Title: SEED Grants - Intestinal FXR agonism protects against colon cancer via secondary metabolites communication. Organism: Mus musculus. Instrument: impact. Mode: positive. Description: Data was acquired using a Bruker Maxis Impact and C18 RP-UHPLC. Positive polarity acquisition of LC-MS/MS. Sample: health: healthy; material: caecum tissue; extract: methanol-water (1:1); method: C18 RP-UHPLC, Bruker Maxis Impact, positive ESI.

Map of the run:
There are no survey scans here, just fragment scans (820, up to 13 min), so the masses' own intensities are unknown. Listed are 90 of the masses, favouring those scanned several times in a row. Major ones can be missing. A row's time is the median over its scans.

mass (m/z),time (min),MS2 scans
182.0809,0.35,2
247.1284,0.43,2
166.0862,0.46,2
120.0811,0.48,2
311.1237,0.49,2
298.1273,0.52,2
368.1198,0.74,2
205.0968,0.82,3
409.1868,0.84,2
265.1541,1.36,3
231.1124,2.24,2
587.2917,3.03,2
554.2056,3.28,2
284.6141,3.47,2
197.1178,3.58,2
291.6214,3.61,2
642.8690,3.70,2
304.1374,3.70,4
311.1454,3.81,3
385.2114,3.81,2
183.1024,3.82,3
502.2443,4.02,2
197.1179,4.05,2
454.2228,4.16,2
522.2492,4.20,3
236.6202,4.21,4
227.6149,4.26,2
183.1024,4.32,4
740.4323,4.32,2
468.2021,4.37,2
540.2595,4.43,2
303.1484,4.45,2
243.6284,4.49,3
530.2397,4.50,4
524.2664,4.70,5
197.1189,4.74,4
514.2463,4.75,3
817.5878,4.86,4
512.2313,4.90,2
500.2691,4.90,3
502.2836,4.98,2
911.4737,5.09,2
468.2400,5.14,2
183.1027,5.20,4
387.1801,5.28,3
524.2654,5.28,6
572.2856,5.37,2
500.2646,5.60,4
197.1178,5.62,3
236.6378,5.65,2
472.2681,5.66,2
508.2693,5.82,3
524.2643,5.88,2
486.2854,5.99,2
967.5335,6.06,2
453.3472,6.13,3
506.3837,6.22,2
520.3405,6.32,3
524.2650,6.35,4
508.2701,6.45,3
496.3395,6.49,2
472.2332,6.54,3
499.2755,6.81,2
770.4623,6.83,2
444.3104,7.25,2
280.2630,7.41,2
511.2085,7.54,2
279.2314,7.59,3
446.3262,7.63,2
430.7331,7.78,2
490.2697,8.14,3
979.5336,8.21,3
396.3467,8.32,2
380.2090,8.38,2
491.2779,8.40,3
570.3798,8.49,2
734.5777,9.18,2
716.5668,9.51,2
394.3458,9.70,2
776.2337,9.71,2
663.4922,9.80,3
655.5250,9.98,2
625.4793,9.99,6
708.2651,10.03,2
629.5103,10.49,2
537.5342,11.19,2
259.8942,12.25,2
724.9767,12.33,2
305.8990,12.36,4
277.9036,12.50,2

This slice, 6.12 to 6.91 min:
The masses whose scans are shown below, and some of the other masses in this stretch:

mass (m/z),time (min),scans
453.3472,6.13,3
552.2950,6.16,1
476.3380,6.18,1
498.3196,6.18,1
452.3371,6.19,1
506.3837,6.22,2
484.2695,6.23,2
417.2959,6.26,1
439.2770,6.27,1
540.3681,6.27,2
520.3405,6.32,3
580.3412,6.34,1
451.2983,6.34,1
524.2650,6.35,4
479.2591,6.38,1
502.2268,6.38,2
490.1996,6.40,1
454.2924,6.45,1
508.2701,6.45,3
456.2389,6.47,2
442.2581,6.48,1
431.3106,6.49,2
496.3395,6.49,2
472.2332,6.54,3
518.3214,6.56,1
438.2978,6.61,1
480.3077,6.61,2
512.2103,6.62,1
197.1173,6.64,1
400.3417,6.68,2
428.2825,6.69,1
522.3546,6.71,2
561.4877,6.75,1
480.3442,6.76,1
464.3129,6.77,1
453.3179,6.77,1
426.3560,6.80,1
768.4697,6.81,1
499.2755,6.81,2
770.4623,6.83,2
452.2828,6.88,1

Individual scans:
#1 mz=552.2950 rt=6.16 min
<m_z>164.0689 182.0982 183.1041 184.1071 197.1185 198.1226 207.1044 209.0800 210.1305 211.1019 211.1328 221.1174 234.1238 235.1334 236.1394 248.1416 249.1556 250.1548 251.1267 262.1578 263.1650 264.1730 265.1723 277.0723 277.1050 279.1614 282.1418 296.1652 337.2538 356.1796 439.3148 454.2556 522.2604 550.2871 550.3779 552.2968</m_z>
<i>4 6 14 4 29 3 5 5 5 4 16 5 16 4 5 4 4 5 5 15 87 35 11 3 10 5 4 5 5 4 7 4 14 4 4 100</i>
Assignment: Ion formula probably C32H42NO7+. Confidence 0.52.
Fragment ions:
- 552.2968 = precursor
- 522.2604 = C31H38O7+•
- 337.2538 = C24H33O+
- 296.1652 = C19H22NO2+
- 264.1730 = C16H24O3+•
- 263.1650 = C16H23O3+
- 235.1334 = C14H19O3+
- 221.1174 = C13H17O3+
- 211.1328 = C12H19O3+
- 209.0800 = C11H13O4+

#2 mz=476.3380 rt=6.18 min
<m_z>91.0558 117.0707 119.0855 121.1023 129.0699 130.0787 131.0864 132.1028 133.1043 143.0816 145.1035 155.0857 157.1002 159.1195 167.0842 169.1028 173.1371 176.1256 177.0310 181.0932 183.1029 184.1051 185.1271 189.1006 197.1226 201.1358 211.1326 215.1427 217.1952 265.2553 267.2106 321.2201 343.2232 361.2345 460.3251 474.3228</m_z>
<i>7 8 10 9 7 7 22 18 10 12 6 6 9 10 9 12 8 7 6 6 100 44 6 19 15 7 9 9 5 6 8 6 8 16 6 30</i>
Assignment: Low-mass fragments fit 155.0857 C12H11+, 143.0816 C6H11N2O2+, 129.0699 C10H9+, 119.0855 C9H11+.

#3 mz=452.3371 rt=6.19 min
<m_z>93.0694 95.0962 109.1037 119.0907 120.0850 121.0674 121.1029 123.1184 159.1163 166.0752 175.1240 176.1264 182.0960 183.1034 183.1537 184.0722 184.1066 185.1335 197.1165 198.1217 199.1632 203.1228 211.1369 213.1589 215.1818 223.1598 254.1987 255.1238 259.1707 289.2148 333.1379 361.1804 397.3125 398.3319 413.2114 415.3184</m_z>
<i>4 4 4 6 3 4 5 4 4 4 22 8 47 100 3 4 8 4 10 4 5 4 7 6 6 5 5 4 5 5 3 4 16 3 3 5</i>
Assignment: Ion formula probably C26H46NO5+. Confidence 0.56.
Fragment ions:
- 197.1165 = C11H17O3+
- 182.0960 = C13H12N+
- 159.1163 = C12H15+

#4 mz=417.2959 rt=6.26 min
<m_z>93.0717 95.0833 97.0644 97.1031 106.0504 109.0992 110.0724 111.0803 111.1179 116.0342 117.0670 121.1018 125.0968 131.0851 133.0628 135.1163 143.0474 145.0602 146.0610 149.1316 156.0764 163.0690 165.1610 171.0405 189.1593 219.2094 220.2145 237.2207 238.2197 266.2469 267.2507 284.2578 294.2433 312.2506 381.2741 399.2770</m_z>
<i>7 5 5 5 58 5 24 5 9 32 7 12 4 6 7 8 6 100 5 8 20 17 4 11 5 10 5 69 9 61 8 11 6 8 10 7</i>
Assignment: Likely formula C21H40N2O6 ([M+H]+, ion C21H41N2O6+). Confidence 0.94. Likely class: Carboxylic acids and derivatives.
Candidates for C21H40N2O6 [M+H]+, with the chance of each:
- CCCCCCCCCCCCCC(O)CC(=O)NCC(=O)NC(CO)C(=O)O (in silico) 18%
- CC(C)CCCCCCCCCCC(O)CC(=O)NCC(=O)NC(CO)C(=O)O (in silico) 4%
- other 78%
Fragment ions:
- 381.2741 = C21H37N2O4+ loss of 2 H2O
- 294.2433 = C18H32NO2+
- 284.2578 = C17H34NO2+
- 266.2469 = C17H32NO+
- 237.2207 = C16H29O+
- 189.1593 = C9H21N2O2+
- 171.0405 = C6H7N2O4+
- 149.1316 = C11H17+
- 145.0602 = C5H9N2O3+
- 135.1163 = C10H15+
- 131.0851 = C10H11+
- 125.0968 = C8H13O+
- 121.1018 = C9H13+
- 116.0342 = C4H6NO3+
- 111.0803 = C7H11O+
- 106.0504 = C3H8NO3+
- 97.0644 = C6H9O+

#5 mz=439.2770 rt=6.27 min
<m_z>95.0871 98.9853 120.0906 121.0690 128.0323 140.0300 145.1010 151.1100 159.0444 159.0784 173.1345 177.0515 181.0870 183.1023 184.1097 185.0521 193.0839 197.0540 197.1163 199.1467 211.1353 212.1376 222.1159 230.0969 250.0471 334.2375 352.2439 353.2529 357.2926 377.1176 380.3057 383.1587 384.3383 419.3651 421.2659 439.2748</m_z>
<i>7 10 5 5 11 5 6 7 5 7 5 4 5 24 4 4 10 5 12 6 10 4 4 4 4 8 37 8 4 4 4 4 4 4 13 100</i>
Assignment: Elutes with scan 4, and together they fit one molecule, C21H40N2O6, as [M+H]+ there and [M+Na]+ here. Without that clue: Precursor loses H2O to 421.2659. Low-mass fragments fit 145.1010 C11H13+.

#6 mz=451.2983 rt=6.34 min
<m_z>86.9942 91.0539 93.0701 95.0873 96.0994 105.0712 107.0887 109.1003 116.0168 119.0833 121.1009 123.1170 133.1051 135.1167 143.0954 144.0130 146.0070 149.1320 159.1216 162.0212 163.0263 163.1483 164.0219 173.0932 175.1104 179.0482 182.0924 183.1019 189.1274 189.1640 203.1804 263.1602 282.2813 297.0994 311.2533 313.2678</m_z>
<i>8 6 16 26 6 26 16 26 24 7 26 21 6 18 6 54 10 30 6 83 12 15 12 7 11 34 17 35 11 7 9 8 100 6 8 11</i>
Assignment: Low-mass fragments fit 163.1483 C12H19+, 149.1320 C11H17+, 135.1167 C10H15+, 123.1170 C9H15+, 121.1009 C9H13+, 93.0701 C7H9+, 91.0539 C7H7+.

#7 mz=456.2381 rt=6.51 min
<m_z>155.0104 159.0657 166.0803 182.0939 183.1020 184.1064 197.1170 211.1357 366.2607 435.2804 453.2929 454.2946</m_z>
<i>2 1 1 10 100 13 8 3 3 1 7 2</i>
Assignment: Ion formula probably C21H39NNaO6S+. This ion alone may not settle the call. Confidence 0.51.
Fragment ions:
- 197.1170 = C11H17O3+

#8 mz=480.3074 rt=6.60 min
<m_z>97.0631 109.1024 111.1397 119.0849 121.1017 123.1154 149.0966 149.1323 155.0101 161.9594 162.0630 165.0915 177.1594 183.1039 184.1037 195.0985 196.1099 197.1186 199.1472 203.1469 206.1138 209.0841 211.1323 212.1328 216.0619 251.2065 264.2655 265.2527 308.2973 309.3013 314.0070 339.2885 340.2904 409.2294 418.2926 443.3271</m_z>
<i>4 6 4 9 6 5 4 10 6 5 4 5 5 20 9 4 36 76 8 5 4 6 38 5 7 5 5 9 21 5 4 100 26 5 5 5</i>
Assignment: lysophosphatidylethanolamine; LPE 18:1; C23H46NO7P; [M+H]+. The chain is known only by its carbons and double bonds.
Fragment ions:
- 339.2885 = C21H39O3+
- 265.2527 = C18H33O+
- 211.1323 = C12H19O3+
- 199.1472 = C15H19+
- 196.1099 = C7H19NO3P+
- 165.0915 = C10H13O2+
- 161.9594 = C3HNO5P+
- 155.0101 = C3H8O5P+
- 149.1323 = C11H17+
- 149.0966 = C10H13O+
- 121.1017 = C9H13+
- 119.0849 = C9H11+

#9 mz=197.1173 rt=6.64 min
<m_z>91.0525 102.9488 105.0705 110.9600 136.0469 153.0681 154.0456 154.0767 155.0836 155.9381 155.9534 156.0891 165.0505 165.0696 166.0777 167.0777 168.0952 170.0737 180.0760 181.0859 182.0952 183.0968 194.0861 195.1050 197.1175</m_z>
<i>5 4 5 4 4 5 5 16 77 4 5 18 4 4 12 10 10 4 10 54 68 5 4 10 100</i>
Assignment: Ion formula probably C11H17O3+. Possibly formed in the source.

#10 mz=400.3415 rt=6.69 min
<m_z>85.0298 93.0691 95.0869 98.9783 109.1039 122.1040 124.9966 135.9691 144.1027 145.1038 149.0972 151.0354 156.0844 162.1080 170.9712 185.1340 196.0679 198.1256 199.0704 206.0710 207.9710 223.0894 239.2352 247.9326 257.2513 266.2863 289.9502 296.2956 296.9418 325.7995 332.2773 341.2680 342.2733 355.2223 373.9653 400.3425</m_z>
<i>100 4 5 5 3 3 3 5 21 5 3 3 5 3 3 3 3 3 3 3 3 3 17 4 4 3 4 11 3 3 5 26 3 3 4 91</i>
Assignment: Lipid: CAR 16:0 (C23H45NO4, [M+H]+).
Fragment ions:
- 400.3425 = precursor
- 341.2680 = C20H37O4+ loss of C3H9N
- 296.2956 = C19H38NO+
- 144.1027 = C7H14NO2+
- 93.0691 = C7H9+

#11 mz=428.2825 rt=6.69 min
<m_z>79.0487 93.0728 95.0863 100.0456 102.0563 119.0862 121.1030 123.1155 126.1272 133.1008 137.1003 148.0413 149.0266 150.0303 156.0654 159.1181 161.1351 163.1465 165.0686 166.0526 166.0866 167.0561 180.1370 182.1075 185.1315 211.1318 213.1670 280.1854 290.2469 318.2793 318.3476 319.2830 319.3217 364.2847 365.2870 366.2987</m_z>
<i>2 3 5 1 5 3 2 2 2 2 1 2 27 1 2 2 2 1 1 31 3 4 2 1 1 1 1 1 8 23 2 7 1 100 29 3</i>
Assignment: Likely formula C23H41NO4S ([M+H]+, ion C23H42NO4S+). Confidence 0.97. Likely class: Carboxylic acids and derivatives.
Fragment ions:
- 364.2847 = C22H38NO3+ loss of CH4OS
- 318.2793 = C21H36NO+
- 290.2469 = C19H32NO+
- 166.0526 = C5H12NO3S+
- 149.0266 = C5H9O3S+
- 95.0863 = C7H11+

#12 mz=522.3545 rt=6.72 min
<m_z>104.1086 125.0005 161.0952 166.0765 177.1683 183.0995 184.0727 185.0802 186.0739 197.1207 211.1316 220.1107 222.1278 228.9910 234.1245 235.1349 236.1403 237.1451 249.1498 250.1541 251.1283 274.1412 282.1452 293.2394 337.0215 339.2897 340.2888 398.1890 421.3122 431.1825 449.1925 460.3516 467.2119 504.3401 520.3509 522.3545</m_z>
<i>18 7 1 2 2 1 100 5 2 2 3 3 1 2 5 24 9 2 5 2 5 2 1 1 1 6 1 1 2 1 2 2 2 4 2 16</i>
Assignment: The ion is C26H53NO7P+. Confidence 1.00. Likely class: Glycerophospholipids.
Fragment ions:
- 522.3545 = precursor
- 339.2897 = C21H39O3+
- 251.1283 = C14H19O4+
- 235.1349 = C17H17N+•
- 234.1245 = C10H21NO3P+
- 185.0802 = C9H13O4+
- 184.0727 = C5H15NO4P+
- 125.0005 = C2H6O4P+

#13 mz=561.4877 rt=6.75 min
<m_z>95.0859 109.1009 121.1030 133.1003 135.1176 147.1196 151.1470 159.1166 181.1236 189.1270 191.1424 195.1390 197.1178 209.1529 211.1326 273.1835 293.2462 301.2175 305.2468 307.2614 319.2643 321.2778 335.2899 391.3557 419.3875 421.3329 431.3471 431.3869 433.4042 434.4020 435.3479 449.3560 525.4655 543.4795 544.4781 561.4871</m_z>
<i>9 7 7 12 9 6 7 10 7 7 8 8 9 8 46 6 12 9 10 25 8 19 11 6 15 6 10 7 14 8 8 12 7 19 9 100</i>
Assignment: Ion formula probably C36H65O4+. Confidence 0.78.
Fragment ions:
- 561.4871 = precursor
- 525.4655 = C36H61O2+ loss of 2 H2O
- 435.3479 = C27H47O4+
- 433.4042 = C29H53O2+
- 431.3869 = C29H51O2+
- 421.3329 = C26H45O4+
- 419.3875 = C28H51O2+
- 391.3557 = C26H47O2+
- 321.2778 = C21H37O2+
- 319.2643 = C21H35O2+
- 305.2468 = C20H33O2+
- 211.1326 = C12H19O3+
- 209.1529 = C13H21O2+
- 197.1178 = C11H17O3+
- 191.1424 = C13H19O+
- 189.1270 = C13H17O+
- 159.1166 = C12H15+
- 135.1176 = C10H15+
- 133.1003 = C10H13+
- 109.1009 = C8H13+
- 95.0859 = C7H11+

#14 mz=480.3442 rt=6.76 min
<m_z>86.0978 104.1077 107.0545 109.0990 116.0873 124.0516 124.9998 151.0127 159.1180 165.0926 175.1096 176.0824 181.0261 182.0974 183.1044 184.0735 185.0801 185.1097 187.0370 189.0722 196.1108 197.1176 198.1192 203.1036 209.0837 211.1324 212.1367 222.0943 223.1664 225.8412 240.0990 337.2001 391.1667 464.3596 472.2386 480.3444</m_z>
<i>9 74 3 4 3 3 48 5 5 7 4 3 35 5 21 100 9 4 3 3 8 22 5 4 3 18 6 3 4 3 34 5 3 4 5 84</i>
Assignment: Likely formula C24H50NO6P ([M+H]+, ion C24H51NO6P+). Confidence 0.94. Likely class: Glycerophospholipids.
Fragment ions:
- 480.3444 = precursor
- 240.0990 = C8H19NO5P+
- 211.1324 = C12H19O3+
- 197.1176 = C11H17O3+
- 184.0735 = C5H15NO4P+
- 181.0261 = C5H10O5P+
- 124.9998 = C2H6O4P+
- 104.1077 = C5H14NO+

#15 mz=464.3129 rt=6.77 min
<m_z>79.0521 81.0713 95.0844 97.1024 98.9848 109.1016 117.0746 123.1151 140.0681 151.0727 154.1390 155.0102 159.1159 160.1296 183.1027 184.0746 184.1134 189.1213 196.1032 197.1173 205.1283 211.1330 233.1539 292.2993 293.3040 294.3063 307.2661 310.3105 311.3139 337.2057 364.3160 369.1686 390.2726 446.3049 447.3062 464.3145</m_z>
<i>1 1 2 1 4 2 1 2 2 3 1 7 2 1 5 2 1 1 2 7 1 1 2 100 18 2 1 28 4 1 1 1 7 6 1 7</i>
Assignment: Likely formula C23H46NO6P ([M+H]+, ion C23H47NO6P+). Confidence 0.97. Likely class: Glycerophospholipids.
Candidates for C23H46NO6P [M+H]+, with the chance of each:
- CCCCCC=CCC=CCCCCCCCCNCCOP(=O)(O)OCC(O)CO (in silico) 14%
- other 86%
Fragment ions:
- 464.3145 = precursor
- 310.3105 = C20H40NO+
- 292.2993 = C20H38N+
- 197.1173 = C11H17O3+
- 155.0102 = C3H8O5P+
- 98.9848 = H4O4P+

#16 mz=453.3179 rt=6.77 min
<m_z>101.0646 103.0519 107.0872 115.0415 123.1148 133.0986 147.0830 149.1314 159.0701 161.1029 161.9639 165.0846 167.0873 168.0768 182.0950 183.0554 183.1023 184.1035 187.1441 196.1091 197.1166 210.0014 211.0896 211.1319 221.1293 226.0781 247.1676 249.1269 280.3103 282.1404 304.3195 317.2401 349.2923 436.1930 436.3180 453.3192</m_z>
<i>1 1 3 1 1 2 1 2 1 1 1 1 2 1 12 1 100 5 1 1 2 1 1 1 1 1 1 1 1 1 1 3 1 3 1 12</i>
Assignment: Ion formula probably C24H46NaO6+. Confidence 0.66.

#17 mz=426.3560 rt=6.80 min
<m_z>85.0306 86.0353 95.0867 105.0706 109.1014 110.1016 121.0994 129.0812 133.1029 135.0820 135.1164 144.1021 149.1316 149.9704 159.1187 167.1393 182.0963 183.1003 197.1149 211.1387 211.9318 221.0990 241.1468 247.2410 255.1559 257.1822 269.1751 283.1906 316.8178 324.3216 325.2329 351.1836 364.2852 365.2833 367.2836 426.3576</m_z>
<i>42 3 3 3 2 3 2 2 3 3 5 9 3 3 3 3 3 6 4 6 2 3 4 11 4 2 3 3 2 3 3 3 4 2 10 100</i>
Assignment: Ion formula probably C25H48NO4+.

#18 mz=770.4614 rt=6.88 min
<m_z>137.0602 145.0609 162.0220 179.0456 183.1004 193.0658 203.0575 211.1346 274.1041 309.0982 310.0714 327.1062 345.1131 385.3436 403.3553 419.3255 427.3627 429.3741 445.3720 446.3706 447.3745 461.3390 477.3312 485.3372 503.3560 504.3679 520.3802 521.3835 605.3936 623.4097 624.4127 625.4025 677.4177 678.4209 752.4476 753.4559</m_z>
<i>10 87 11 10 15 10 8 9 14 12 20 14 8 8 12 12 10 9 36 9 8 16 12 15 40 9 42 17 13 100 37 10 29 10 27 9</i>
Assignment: Low-mass fragments fit 145.0609 C5H9N2O3+, 137.0602 C8H9O2+.

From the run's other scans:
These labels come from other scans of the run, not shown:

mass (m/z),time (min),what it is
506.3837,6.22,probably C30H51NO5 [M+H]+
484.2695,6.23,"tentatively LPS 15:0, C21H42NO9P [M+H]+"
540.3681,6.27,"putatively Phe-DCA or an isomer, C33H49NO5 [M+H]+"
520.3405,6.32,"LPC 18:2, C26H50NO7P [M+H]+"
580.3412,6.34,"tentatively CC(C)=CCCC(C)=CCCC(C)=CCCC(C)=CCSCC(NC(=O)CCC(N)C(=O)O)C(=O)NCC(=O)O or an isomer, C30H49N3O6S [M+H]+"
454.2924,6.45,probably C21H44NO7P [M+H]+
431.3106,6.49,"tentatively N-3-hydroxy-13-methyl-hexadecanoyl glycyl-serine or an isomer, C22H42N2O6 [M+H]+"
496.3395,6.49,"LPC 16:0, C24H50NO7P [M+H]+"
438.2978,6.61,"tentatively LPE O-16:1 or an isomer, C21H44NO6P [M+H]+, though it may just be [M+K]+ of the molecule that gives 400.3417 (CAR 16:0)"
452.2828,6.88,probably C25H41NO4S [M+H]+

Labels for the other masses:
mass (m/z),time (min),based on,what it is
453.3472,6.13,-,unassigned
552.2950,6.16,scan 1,tentatively C32H42NO7+
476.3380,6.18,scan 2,unassigned
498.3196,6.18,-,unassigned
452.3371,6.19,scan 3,tentatively C26H46NO5+
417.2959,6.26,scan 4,probably C21H40N2O6 [M+H]+
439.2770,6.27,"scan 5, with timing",probably [M+Na]+ of the molecule that gives 417.2959 (C21H40N2O6)
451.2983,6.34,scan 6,unassigned
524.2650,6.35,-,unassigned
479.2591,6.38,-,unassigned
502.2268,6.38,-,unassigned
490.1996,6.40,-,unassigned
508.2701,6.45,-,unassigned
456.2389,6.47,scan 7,tentatively C21H39NNaO6S+
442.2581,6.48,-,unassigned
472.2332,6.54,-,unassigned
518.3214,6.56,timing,probably [M+Na]+ of the molecule that gives 496.3395 (LPC 16:0)
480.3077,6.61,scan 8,"LPE 18:1, C23H46NO7P [M+H]+"
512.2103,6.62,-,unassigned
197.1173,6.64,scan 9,tentatively C11H17O3+
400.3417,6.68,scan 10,"CAR 16:0, C23H45NO4 [M+H]+"
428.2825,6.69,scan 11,probably C23H41NO4S [M+H]+
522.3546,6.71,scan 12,C26H53NO7P+
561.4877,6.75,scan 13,tentatively C36H65O4+
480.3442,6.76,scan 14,probably C24H50NO6P [M+H]+
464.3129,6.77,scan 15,probably C23H46NO6P [M+H]+
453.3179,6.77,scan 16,tentatively C24H46NaO6+
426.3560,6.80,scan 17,tentatively C25H48NO4+
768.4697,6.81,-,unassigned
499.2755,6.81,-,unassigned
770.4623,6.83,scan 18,unassigned

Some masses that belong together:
- At 6.26 min, 2 masses probably come from one molecule, C21H40N2O6: 417.2959 [M+H]+ and 439.2770 [M+Na]+.
- At 6.49 min, 2 masses probably come from one molecule, LPC 16:0 (C24H50NO7P): 496.3395 [M+H]+ and 518.3214 [M+Na]+.